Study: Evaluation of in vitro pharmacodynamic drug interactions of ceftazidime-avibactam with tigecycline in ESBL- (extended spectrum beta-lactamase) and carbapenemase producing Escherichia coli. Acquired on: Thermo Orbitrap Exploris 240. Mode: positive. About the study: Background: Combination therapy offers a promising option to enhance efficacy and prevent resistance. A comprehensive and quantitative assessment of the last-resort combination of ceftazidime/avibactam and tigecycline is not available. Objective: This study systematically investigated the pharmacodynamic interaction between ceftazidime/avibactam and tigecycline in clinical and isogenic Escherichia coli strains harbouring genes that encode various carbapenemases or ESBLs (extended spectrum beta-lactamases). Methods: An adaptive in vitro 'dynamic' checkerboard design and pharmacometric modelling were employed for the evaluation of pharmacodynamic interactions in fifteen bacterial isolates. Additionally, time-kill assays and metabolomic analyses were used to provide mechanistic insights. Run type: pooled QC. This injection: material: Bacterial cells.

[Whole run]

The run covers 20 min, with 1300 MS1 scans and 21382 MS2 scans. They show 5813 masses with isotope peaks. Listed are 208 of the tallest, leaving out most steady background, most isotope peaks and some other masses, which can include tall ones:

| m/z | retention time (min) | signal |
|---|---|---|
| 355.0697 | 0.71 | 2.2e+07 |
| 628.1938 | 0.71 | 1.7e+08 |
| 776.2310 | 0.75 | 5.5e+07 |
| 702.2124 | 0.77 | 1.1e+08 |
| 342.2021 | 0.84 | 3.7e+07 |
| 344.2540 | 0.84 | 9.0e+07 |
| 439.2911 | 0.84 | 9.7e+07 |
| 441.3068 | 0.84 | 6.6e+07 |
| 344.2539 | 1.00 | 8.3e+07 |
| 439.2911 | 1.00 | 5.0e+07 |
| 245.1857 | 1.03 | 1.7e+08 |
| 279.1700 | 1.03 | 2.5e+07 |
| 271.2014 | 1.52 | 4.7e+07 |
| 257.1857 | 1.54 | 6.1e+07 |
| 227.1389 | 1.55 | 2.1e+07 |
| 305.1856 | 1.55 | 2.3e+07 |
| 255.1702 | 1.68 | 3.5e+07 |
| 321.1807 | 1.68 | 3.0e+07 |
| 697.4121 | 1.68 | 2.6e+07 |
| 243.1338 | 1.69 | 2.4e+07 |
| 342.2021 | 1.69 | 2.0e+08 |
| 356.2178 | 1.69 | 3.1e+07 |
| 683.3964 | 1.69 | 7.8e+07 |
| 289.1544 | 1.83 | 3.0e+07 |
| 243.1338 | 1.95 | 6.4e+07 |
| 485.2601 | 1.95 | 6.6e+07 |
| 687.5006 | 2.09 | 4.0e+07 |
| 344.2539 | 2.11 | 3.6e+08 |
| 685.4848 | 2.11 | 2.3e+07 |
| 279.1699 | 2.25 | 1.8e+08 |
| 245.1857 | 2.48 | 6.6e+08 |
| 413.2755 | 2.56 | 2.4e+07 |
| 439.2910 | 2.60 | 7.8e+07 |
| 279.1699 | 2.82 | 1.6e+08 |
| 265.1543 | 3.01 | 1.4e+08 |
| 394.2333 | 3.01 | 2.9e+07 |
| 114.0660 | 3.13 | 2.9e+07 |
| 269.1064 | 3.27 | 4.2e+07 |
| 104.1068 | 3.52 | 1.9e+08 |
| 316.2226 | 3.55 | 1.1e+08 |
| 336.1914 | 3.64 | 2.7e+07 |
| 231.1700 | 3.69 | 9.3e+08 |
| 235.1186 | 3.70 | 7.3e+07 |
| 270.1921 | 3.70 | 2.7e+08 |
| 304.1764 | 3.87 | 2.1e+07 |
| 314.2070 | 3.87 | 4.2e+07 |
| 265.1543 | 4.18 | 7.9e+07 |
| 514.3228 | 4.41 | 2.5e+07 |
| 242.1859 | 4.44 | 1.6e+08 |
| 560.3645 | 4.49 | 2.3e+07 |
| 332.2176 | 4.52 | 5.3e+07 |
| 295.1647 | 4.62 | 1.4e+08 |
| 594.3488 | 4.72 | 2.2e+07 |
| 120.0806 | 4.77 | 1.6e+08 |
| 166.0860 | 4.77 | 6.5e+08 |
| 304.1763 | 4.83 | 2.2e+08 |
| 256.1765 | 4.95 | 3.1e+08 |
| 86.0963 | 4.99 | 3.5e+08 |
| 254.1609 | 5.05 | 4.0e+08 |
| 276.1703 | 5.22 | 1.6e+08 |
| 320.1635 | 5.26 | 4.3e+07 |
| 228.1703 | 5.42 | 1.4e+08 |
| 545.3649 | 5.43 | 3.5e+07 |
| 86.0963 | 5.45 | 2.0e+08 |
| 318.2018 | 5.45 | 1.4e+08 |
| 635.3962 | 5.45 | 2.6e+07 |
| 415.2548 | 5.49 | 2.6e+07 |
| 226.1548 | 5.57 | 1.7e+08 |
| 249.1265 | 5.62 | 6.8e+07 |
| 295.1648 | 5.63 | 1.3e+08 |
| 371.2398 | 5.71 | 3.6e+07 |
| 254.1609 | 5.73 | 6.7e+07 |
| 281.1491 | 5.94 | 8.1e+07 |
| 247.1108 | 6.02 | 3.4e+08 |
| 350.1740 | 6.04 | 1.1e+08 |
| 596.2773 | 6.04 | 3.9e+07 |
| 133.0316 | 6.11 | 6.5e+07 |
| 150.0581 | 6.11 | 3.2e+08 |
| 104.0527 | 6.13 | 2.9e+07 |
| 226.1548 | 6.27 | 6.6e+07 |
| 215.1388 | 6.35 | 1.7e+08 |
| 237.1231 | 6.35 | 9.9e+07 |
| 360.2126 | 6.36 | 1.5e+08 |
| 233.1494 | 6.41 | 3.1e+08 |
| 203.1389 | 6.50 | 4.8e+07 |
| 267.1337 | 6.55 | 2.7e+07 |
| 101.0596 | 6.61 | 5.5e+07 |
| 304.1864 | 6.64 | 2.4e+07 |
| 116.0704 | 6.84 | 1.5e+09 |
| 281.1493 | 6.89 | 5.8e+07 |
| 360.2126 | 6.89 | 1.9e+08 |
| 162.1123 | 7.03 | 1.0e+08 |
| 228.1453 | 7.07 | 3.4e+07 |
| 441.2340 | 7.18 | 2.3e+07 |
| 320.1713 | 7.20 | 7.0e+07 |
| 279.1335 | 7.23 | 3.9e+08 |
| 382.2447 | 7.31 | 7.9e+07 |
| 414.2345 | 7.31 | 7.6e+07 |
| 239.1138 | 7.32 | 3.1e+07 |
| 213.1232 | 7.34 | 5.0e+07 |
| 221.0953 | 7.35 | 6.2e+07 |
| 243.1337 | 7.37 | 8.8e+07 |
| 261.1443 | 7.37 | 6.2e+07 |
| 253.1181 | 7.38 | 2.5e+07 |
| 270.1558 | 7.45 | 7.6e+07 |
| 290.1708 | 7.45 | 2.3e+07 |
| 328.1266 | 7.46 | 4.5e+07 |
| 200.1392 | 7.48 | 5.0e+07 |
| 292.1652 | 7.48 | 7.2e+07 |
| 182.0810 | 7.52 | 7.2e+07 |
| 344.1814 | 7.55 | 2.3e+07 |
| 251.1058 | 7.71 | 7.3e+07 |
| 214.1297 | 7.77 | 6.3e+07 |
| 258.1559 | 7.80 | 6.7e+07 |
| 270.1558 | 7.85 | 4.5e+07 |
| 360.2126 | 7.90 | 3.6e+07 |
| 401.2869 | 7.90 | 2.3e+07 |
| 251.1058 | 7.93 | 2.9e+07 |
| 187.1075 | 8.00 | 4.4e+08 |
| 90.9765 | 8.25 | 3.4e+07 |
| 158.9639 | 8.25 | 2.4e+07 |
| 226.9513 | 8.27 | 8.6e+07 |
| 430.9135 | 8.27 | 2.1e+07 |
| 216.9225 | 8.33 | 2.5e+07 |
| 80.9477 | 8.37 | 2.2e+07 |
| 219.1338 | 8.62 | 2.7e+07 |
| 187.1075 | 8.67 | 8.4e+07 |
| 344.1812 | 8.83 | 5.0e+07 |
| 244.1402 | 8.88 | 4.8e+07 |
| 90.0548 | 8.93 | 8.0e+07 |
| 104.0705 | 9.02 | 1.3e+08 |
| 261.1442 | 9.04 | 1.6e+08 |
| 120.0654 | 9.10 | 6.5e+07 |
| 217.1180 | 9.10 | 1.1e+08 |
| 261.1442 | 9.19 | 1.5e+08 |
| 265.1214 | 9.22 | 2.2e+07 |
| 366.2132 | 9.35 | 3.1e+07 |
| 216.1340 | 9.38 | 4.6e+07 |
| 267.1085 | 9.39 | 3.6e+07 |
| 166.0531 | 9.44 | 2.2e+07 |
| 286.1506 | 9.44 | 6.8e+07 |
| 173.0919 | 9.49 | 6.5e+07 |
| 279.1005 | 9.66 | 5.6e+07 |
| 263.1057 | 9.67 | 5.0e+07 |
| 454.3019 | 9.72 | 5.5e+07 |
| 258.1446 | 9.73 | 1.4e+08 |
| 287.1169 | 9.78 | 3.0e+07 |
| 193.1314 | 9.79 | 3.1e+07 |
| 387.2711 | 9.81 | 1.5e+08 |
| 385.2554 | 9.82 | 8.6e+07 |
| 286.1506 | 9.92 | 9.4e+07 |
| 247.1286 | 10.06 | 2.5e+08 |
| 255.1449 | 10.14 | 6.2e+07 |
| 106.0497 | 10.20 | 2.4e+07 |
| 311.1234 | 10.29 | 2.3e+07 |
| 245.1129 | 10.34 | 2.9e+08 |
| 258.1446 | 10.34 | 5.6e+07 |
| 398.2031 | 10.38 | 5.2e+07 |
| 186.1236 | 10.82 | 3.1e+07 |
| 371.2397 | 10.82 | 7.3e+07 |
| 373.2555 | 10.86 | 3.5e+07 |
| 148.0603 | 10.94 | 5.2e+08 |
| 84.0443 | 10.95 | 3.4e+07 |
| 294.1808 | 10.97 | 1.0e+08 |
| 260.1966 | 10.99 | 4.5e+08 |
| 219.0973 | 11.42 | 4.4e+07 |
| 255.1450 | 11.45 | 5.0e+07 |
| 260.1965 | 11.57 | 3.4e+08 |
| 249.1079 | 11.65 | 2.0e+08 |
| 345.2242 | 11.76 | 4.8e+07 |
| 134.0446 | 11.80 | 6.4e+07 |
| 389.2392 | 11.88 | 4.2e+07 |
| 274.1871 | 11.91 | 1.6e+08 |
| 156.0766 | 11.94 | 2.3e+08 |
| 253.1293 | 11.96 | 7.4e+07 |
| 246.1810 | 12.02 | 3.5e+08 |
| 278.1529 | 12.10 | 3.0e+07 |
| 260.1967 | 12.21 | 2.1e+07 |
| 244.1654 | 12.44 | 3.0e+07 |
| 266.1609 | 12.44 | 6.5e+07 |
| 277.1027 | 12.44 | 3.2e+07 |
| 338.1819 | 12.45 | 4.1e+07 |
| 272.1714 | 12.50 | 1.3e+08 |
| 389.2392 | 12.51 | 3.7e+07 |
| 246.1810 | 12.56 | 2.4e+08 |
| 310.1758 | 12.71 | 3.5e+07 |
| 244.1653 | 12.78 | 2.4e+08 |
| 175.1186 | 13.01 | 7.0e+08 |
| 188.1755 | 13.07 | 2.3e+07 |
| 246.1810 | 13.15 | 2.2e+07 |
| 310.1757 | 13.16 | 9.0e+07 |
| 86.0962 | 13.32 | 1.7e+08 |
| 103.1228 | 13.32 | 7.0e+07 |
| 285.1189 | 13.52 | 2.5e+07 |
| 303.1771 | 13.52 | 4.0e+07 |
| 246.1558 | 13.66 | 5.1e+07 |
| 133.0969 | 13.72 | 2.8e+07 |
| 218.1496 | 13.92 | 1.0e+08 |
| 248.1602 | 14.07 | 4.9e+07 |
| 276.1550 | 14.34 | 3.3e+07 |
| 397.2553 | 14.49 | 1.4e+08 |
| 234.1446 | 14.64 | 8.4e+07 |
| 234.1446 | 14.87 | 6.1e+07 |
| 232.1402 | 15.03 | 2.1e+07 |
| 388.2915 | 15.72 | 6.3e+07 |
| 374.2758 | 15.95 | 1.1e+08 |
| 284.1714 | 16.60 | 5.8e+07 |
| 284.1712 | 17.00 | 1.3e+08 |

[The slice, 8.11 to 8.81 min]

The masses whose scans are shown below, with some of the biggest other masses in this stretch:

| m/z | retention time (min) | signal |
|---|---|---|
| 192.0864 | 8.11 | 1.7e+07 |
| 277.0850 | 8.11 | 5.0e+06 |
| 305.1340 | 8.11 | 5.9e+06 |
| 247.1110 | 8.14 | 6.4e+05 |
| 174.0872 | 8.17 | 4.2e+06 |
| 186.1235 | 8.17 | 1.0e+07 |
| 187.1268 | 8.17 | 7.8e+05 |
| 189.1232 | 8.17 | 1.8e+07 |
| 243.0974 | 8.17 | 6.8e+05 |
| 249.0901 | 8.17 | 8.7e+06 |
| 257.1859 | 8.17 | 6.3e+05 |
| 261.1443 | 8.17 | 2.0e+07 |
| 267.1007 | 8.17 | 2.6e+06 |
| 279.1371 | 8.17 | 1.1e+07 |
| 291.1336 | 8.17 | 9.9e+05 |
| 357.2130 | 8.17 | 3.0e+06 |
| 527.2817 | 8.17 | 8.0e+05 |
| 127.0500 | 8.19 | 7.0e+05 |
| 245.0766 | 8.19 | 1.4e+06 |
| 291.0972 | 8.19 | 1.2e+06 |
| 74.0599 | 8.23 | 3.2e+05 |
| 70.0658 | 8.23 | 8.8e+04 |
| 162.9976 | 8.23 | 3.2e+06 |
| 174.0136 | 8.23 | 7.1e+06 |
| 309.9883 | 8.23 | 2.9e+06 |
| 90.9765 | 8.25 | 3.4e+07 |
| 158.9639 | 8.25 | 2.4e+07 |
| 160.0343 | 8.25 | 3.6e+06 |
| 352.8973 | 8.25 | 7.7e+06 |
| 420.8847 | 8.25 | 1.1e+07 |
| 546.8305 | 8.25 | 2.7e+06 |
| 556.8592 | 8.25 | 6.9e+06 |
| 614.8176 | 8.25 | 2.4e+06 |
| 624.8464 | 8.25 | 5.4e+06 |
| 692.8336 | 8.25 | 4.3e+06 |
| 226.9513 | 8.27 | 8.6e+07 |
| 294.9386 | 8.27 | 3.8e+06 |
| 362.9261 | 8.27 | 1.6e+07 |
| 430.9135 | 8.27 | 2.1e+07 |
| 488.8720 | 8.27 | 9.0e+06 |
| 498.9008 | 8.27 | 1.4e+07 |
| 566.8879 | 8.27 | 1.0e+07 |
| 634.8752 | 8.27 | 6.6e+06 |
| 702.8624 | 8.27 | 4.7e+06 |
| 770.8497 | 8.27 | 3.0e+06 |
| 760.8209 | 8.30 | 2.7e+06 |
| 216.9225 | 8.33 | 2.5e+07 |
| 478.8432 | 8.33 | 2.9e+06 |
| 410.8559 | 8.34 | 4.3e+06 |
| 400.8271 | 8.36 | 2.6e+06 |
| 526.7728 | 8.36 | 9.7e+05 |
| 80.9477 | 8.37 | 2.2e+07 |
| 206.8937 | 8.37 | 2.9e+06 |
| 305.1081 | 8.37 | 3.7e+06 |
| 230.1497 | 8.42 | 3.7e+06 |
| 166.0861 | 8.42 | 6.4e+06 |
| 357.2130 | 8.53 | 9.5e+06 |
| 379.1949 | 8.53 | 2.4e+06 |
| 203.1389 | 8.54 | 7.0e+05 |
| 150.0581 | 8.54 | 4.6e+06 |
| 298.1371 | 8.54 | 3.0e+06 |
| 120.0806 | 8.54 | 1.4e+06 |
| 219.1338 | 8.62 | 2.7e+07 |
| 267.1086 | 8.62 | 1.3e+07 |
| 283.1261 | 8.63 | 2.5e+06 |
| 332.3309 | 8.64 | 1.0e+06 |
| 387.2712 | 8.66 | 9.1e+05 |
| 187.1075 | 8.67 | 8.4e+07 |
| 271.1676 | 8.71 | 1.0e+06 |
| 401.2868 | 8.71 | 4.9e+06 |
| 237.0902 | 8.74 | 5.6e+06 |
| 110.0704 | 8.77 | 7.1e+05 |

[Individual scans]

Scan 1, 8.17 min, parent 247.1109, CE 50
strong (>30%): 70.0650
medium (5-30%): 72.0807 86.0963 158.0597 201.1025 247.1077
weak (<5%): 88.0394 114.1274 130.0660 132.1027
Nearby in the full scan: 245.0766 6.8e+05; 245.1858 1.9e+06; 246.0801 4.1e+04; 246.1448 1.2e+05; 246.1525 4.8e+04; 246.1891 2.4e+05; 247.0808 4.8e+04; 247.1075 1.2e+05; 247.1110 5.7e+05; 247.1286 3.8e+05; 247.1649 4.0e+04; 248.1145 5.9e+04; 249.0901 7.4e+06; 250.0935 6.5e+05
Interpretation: [M+H]+ of C10H18N2O3S; a weak lead is Methionylproline, CSCCC(N)C(=O)N1CCCC1C(=O)O or something close to it. Estimated probability 0.70. Class: Carboxylic acids and derivatives. The spectrum may be mixed.
Fragment ions:
- 70.0650 = C4H8N+
- 72.0807 = C4H10N+
- 86.0963 = C5H12N+
- 114.1274 = C7H16N+
- 130.0660 = C9H8N+

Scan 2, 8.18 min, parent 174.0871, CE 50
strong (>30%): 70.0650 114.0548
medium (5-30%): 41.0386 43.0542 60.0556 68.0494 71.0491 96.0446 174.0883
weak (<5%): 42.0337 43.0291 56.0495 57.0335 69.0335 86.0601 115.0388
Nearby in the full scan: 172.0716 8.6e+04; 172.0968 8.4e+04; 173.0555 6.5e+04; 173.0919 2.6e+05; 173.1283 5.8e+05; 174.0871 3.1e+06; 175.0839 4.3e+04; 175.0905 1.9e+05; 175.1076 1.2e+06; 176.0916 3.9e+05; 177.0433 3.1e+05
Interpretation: C6H12N3O3+; most likely C6H11N3O3 as [M+H]+. No structure assigned. Estimated probability 0.86. Class: Carboxylic acids and derivatives.
Chance of each structure for C6H11N3O3 [M+H]+:
- 2-oxoarginine, N=C(N)NCCCC(=O)C(=O)O 48%
- 5-(hydrazinylmethylideneamino)-2-oxopentanoic acid, NN=CNCCCC(=O)C(=O)O 4%
- other 48%
Fragment ions:
- 41.0386 = C3H5+
- 42.0337 = C2H4N+
- 43.0542 = C3H7+
- 56.0495 = C3H6N+
- 57.0335 = C3H5O+
- 68.0494 = C4H6N+
- 69.0335 = C4H5O+
- 70.0650 = C4H8N+
- 71.0491 = C4H7O+
- 86.0601 = C4H8NO+
- 96.0446 = C5H6NO+
- 114.0548 = C5H8NO2+
- 115.0388 = C5H7O3+
- 174.0883 = precursor

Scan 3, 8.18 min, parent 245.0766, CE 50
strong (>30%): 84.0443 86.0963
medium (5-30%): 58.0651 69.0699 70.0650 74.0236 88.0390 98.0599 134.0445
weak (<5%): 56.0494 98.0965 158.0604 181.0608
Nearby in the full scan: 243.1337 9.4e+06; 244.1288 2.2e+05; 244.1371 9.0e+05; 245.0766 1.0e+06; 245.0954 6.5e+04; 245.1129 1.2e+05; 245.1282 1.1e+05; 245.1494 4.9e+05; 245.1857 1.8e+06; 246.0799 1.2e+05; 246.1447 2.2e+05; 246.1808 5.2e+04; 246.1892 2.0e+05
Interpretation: C9H13N2O6+; most likely C9H12N2O6 as [M+H]+. No structure assigned. The spectrum may be mixed.

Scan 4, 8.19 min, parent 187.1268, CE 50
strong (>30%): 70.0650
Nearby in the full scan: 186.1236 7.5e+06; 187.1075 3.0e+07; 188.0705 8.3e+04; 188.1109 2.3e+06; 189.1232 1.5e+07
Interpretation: C8H16N3O2+; most likely C8H15N3O2 as [M+H]+. No structure assigned. The selected precursor is its M+1 isotope peak. Estimated probability 0.79. The spectrum may be mixed.

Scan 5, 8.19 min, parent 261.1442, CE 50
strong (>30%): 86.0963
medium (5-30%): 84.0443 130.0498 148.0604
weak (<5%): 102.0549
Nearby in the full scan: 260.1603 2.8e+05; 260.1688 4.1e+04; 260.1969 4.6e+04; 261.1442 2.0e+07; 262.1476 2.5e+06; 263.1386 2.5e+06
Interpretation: Likely Leu-Glu, CC(C)CC(N)C(=O)NC(CCC(=O)O)C(=O)O or a close isomer (C11H20N2O5, [M+H]+). Estimated probability 0.88. Class: Carboxylic acids and derivatives.
Fragment ions:
- 84.0443 = C4H6NO+
- 86.0963 = C5H12N+
- 130.0498 = C5H8NO3+
- 148.0604 = C5H10NO4+

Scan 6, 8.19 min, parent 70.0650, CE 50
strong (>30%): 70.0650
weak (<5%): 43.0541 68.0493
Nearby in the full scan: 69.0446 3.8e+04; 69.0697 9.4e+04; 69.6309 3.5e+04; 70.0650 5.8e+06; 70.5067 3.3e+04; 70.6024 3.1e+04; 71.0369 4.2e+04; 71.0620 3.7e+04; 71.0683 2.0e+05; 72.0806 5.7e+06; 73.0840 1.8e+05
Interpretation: The ion is C4H8N+. May be an in-source fragment. Estimated probability 0.99.
Fragment ions:
- 43.0541 = C3H7+
- 70.0650 = precursor

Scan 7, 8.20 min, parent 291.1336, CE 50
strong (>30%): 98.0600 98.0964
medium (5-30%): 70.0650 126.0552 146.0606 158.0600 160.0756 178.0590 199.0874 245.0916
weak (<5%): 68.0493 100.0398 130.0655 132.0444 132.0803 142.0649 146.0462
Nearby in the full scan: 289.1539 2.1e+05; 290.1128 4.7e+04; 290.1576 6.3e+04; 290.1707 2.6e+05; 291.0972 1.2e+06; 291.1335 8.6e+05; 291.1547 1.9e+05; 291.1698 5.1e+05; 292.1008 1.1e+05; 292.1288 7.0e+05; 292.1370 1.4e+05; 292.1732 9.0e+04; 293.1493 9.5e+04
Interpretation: C15H19N2O4+; most likely C15H18N2O4 as [M+H]+. No structure assigned. Estimated probability 0.84. The spectrum may be mixed.
Fragment ions:
- 68.0493 = C4H6N+
- 70.0650 = C4H8N+
- 98.0600 = C5H8NO+
- 98.0964 = C6H12N+
- 126.0552 = C6H8NO2+
- 130.0655 = C9H8N+
- 142.0649 = C10H8N+
- 146.0606 = C9H8NO+
- 158.0600 = C10H8NO+
- 160.0756 = C10H10NO+
- 199.0874 = C12H11N2O+
- 245.0916 = C13H13N2O3+

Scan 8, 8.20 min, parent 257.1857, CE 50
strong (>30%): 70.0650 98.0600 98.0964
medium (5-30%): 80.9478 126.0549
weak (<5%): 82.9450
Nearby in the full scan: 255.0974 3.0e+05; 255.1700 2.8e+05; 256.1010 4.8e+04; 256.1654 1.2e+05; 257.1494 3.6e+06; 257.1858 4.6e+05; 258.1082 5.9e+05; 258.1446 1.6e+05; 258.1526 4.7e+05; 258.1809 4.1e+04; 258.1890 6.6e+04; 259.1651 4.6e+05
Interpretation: Best ion formula, uncertain: C13H25N2O3+. Estimated probability 0.83. The spectrum may be mixed.
Fragment ions:
- 70.0650 = C4H8N+
- 98.0600 = C5H8NO+
- 98.0964 = C6H12N+
- 126.0549 = C6H8NO2+

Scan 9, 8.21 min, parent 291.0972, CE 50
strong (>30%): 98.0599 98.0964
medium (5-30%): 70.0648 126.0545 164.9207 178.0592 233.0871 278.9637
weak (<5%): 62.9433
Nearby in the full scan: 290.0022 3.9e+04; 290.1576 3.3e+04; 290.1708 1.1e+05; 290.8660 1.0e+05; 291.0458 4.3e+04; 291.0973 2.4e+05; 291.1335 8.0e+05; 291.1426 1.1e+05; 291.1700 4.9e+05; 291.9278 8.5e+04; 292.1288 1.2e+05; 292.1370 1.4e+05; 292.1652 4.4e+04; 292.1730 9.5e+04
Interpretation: The ion is C14H15N2O5+. This scan alone may not settle the call. The spectrum may be mixed.

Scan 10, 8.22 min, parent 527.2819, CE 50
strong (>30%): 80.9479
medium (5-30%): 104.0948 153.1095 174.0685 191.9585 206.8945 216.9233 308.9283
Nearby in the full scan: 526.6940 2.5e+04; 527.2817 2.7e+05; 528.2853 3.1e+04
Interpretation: Best ion formula, uncertain: C23H39N6O8+. This scan alone may not settle the call. Some main peaks are unassigned, so the spectrum may be mixed.

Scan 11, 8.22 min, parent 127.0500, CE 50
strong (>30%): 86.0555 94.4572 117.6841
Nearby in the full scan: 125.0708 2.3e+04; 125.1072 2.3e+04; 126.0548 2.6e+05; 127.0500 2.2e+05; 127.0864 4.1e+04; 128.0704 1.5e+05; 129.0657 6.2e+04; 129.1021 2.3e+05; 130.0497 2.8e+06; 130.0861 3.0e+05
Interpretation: The ion is C5H7N2O2+. This scan alone may not settle the call. Some main peaks are unassigned, so the spectrum may be mixed.

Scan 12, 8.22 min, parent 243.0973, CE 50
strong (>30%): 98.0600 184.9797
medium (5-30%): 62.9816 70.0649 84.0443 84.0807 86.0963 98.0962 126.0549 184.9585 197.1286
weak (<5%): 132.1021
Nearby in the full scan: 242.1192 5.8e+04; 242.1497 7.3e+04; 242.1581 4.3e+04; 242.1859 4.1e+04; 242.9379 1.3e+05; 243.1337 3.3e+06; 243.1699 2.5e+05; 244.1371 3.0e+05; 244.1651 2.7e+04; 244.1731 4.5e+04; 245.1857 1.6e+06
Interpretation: Best ion formula, uncertain: C10H15N2O5+. The call may need more than this one scan. Estimated probability 0.57. The spectrum may be mixed.
Fragment ions:
- 70.0649 = C4H8N+
- 84.0443 = C4H6NO+
- 84.0807 = C5H10N+
- 86.0963 = C5H12N+
- 98.0600 = C5H8NO+
- 98.0962 = C6H12N+
- 126.0549 = C6H8NO2+

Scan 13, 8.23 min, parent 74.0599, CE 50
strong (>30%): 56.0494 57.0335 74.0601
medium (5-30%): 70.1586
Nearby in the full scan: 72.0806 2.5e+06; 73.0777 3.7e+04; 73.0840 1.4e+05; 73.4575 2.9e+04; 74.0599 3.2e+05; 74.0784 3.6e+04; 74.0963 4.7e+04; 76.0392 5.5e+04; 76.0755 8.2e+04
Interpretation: C3H8NO+; most likely C3H7NO as [M+H]+. No structure assigned. Estimated probability 0.89.
Chance of each structure for C3H7NO [M+H]+:
- Aminoacetone, CC(=O)CN 39%
- Propanamide, CCC(N)=O 9%
- 2-aminoprop-2-en-1-ol, C=C(N)CO 3%
- other 49%
Fragment ions:
- 56.0494 = C3H6N+
- 57.0335 = C3H5O+
- 74.0601 = precursor

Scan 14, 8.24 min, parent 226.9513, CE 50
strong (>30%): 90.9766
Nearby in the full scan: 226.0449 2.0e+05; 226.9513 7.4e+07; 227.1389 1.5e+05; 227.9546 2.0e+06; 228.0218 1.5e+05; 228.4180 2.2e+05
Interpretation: Likely salt cluster ion. This scan alone may not settle the call. Estimated probability 0.95.

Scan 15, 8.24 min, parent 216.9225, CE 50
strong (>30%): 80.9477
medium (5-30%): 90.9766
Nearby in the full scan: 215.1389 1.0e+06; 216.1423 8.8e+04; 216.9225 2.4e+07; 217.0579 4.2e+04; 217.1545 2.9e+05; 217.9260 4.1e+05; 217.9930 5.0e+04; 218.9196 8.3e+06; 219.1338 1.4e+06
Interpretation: Likely salt cluster ion: C2O2ClF3Na3+. This scan alone may not settle the call. Estimated probability 0.95.

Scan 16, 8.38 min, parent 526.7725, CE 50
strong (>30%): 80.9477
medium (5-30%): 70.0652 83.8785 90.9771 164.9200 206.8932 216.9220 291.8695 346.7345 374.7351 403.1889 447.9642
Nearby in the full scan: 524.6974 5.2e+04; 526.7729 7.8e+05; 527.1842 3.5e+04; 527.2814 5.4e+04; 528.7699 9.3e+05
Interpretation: Likely inorganic or metal-containing ion. Estimated probability 0.80.

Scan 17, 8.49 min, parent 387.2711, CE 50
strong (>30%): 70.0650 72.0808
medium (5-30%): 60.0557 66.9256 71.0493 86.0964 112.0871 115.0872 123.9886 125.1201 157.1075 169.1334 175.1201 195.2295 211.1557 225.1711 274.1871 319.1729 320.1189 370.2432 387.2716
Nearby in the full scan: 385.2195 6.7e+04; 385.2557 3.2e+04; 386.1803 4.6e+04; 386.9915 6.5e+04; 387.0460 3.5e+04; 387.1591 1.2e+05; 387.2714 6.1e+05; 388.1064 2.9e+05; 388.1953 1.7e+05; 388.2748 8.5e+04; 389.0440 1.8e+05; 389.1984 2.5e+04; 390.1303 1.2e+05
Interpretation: C17H35N6O4+; most likely C17H34N6O4 as [M+H]+. No structure assigned. Estimated probability 0.94. Class: Polypeptides.
Fragment ions:
- 70.0650 = C4H8N+
- 71.0493 = C4H7O+
- 72.0808 = C4H10N+
- 86.0964 = C5H12N+
- 112.0871 = C5H10N3+
- 115.0872 = C5H11N2O+
- 157.1075 = C6H13N4O+
- 169.1334 = C9H17N2O+
- 211.1557 = C10H19N4O+
- 225.1711 = C11H21N4O+
- 274.1871 = C11H24N5O3+
- 387.2716 = precursor

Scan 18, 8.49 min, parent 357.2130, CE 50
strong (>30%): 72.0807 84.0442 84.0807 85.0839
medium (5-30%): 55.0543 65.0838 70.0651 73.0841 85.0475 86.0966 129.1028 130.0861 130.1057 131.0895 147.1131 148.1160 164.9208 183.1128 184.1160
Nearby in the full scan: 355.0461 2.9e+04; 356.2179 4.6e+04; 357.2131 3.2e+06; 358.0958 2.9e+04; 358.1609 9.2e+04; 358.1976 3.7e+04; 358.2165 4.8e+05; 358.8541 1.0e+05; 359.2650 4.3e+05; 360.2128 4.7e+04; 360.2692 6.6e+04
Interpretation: C16H29N4O5+; most likely C16H28N4O5 as [M+H]+. No structure assigned. Estimated probability 0.90. Class: Polypeptides.
Chance of each structure:
- PyroGlu-Val-Lys, CC(C)C(NC(=O)C1CCC(=O)N1)C(=O)NC(CCCCN)C(=O)O as [M+H]+ 49%
- glutamylvalyllysine, CC(C)C(NC(=O)C(N)CCC(=O)O)C(=O)NC(CCCCN)C(=O)O as [M+H-H2O]+ 10%
- other 41%
Fragment ions:
- 55.0543 = C4H7+
- 70.0651 = C4H8N+
- 72.0807 = C4H10N+
- 84.0442 = C4H6NO+
- 84.0807 = C5H10N+
- 86.0966 = C5H12N+
- 129.1028 = C6H13N2O+
- 130.0861 = C6H12NO2+
- 147.1131 = C6H15N2O2+
- 183.1128 = C9H15N2O2+

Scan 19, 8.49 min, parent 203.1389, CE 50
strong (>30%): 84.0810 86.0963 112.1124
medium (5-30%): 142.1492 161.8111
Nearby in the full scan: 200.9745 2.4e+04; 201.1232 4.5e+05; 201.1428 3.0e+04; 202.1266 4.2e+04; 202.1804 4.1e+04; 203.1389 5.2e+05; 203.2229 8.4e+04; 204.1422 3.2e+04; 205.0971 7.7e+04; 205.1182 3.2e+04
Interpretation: The ion is C9H19N2O3+. Estimated probability 0.95.
Chance of each structure for C9H18N2O3 [M+H]+:
- Leu-ala, CC(C)CC(N)C(=O)NC(C)C(=O)O 15%
- Ala-Ile, CCC(C)C(NC(=O)C(C)N)C(=O)O 4%
- other 81%
Fragment ions:
- 84.0810 = C5H10N+
- 86.0963 = C5H12N+
- 112.1124 = C7H14N+

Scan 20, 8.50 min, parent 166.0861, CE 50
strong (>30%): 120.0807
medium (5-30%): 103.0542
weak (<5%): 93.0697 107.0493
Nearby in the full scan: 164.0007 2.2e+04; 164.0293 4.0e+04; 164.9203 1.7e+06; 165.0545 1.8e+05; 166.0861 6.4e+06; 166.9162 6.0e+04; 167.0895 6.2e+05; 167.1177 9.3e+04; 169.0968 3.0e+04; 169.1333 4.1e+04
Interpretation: Putatively Phenylalanine (C9H11NO2, [M+H]+): NC(Cc1ccccc1)C(=O)O. Belongs to Organic acids and derivatives > Carboxylic acids and derivatives.
Fragment ions:
- 93.0697 = C7H9+
- 103.0542 = C8H7+
- 107.0493 = C7H7O+
- 120.0807 = C8H10N+

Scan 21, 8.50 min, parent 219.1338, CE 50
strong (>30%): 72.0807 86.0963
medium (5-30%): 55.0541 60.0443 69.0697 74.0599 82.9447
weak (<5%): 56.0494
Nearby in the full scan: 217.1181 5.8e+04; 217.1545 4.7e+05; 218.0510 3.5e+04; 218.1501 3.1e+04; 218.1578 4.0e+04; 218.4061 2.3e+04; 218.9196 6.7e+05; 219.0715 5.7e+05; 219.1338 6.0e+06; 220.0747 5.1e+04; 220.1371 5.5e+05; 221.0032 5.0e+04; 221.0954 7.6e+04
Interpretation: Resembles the [M+H]+ spectrum of gamma-Glutamyl-2-aminobutyric acid (CCC(NC(=O)CCC(N)C(=O)O)C(=O)O, m/z 233.1132); the precursor differs by +H2 -O. Likely C9H18N2O4, observed as [M+H]+. Most simply a carbonyl reduced to CH2, position undetermined. Treat the relationship as a lead only.
Fragment ions:
- 56.0494 = C3H6N+
- 60.0443 = C2H6NO+
- 69.0697 = C5H9+
- 72.0807 = C4H10N+
- 74.0599 = C3H8NO+
- 86.0963 = C5H12N+

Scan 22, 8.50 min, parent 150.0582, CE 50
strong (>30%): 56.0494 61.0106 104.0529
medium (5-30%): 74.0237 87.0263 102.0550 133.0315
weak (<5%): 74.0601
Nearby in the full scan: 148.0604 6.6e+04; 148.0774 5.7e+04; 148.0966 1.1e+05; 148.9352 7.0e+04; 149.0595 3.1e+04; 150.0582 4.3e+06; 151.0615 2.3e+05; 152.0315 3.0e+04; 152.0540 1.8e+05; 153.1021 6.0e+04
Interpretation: Putatively Methionine (C5H11NO2S, [M+H]+): C(CSC)C(N)C(=O)O. (Organic acids and derivatives > Carboxylic acids and derivatives).
Fragment ions:
- 56.0494 = C3H6N+
- 61.0106 = C2H5S+
- 74.0237 = C2H4NO2+
- 74.0601 = C3H8NO+
- 87.0263 = C4H7S+
- 102.0550 = C4H8NO2+
- 104.0529 = C4H10NS+
- 133.0315 = C5H9O2S+

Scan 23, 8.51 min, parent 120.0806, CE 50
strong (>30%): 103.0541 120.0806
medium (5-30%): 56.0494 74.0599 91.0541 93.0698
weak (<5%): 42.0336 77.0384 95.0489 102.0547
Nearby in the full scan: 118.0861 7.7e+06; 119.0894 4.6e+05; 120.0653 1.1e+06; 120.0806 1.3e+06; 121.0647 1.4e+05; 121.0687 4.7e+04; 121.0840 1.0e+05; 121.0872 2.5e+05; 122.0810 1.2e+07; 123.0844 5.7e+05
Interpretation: The ion is C8H10N+. May be an in-source fragment. Estimated probability 1.00.
Fragment ions:
- 42.0336 = C2H4N+
- 56.0494 = C3H6N+
- 77.0384 = C6H5+
- 91.0541 = C7H7+
- 93.0698 = C7H9+
- 103.0541 = C8H7+
- 120.0806 = precursor

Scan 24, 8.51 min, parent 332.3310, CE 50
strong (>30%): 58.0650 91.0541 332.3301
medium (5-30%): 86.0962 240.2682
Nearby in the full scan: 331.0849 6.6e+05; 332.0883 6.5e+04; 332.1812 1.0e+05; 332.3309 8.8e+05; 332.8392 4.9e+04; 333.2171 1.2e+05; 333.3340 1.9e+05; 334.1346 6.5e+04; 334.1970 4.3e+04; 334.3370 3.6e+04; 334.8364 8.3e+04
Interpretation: The ion is C23H42N+. Estimated probability 1.00. Class: Benzene and substituted derivatives.
Fragment ions:
- 58.0650 = C3H8N+
- 86.0962 = C5H12N+
- 91.0541 = C7H7+
- 240.2682 = C16H34N+
- 332.3301 = precursor

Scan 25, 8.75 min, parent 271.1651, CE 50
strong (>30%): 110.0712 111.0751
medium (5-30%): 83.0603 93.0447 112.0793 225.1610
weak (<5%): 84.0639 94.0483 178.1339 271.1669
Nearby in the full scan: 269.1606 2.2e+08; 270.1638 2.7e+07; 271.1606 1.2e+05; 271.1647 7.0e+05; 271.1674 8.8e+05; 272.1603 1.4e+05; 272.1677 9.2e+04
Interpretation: Best ion formula, uncertain: C13H23N2O4+. The call may need more than this one scan.

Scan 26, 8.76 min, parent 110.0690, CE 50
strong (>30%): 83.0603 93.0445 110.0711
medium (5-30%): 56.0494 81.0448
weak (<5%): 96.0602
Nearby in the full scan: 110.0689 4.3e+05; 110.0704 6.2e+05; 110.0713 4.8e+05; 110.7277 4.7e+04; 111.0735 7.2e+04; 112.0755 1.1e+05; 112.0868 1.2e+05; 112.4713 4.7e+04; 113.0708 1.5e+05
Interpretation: C5H8N3+; most likely C5H7N3 as [M+H]+. No structure assigned. Estimated probability 0.85. The spectrum may be mixed.
Fragment ions:
- 56.0494 = C3H6N+
- 81.0448 = C4H5N2+
- 83.0603 = C4H7N2+
- 93.0445 = C5H5N2+
- 110.0711 = precursor

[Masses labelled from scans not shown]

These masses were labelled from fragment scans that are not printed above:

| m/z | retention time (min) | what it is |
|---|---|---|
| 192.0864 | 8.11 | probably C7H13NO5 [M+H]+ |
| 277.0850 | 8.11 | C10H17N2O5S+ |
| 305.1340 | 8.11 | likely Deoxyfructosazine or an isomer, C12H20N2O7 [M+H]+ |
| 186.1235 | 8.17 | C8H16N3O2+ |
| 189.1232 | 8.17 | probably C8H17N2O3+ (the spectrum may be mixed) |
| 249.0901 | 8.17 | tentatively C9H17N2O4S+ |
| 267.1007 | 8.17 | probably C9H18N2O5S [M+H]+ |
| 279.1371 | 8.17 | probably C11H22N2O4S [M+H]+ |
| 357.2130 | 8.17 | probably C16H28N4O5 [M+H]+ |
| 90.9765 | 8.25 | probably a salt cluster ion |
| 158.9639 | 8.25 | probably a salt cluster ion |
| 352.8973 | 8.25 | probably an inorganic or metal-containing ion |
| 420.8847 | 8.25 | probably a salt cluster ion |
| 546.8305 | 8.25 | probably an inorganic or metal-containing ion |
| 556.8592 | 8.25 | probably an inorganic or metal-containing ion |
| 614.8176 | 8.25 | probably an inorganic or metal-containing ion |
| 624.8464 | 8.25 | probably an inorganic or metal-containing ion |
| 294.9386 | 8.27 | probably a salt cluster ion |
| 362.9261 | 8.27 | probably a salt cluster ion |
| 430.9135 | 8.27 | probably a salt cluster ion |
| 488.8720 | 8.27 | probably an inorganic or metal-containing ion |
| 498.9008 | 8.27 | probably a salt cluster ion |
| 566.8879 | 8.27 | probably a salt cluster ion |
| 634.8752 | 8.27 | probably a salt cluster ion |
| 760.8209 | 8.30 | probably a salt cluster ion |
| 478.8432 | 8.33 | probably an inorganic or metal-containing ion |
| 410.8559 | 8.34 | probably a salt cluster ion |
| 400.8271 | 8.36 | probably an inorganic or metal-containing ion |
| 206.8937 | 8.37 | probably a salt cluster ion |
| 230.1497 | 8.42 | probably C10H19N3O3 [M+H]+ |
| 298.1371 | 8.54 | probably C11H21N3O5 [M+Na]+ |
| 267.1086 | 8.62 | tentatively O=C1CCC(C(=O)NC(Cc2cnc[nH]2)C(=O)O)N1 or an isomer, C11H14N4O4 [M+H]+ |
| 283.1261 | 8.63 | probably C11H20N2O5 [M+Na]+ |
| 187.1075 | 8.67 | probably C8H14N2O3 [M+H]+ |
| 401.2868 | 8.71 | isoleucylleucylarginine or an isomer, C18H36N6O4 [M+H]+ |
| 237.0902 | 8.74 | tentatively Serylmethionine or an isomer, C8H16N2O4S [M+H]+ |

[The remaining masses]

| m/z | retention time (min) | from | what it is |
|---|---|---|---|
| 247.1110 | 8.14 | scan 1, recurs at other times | tentatively Methionylproline or an isomer, C10H18N2O3S [M+H]+ (the spectrum may be mixed) (perhaps background, or a peak's tail) |
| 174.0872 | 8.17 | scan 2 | probably C6H11N3O3 [M+H]+ |
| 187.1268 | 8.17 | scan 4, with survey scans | probably an isotope peak of 186.1235 |
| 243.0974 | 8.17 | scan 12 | tentatively C10H15N2O5+ (the spectrum may be mixed) |
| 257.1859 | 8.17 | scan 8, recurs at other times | tentatively C13H25N2O3+ (the spectrum may be mixed) (perhaps background, or a peak's tail) |
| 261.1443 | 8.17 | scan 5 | likely Leu-Glu or an isomer, C11H20N2O5 [M+H]+ |
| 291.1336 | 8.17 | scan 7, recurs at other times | probably C15H18N2O4 [M+H]+ (the spectrum may be mixed) (perhaps background, or a peak's tail) |
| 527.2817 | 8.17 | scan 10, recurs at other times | tentatively C23H39N6O8+ (the spectrum may be mixed) (perhaps background, or a peak's tail) |
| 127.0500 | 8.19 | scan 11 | probably C5H7N2O2+ (the spectrum may be mixed) |
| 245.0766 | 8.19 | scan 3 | probably C9H12N2O6 [M+H]+ (the spectrum may be mixed) |
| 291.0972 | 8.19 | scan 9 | probably C14H15N2O5+ (the spectrum may be mixed) |
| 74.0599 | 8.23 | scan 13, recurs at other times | probably C3H7NO [M+H]+ (perhaps background, or a peak's tail) |
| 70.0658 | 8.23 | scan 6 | C4H8N+ |
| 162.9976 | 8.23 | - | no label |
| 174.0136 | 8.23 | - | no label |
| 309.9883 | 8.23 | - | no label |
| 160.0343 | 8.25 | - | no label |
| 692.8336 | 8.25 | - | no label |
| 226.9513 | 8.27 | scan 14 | probably a salt cluster ion |
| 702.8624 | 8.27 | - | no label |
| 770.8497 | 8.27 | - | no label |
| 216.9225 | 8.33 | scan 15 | probably a salt cluster ion |
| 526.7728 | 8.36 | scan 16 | probably an inorganic or metal-containing ion |
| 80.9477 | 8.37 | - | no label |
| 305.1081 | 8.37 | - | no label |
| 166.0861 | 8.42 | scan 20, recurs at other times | putatively Phenylalanine, C9H11NO2 [M+H]+ (perhaps background, or a peak's tail) |
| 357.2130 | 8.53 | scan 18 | probably C16H28N4O5 [M+H]+ |
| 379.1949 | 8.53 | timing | probably [M+Na]+ of the molecule that gives 357.2130 (C16H28N4O5) |
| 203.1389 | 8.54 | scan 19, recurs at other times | C9H19N2O3+ (perhaps background, or a peak's tail) |
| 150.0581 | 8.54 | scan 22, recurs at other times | putatively Methionine, C5H11NO2S [M+H]+ (perhaps background, or a peak's tail) |
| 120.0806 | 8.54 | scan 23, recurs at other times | C8H10N+ (perhaps background, or a peak's tail) |
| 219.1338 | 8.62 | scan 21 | probably C9H18N2O4 [M+H]+ |
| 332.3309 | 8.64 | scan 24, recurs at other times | C23H42N+ (perhaps background, or a peak's tail) |
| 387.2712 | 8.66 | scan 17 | probably C17H34N6O4 [M+H]+ |
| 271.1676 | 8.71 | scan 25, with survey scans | probably an isotope peak of 269.1605, and not the ion that its scan alone suggests |
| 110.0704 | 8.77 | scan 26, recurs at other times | probably C5H7N3 [M+H]+ (the spectrum may be mixed) (perhaps background, or a peak's tail) |

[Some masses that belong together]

- At 8.53 min, 2 masses probably come from one molecule, C16H28N4O5: 357.2130 [M+H]+ and 379.1949 [M+Na]+.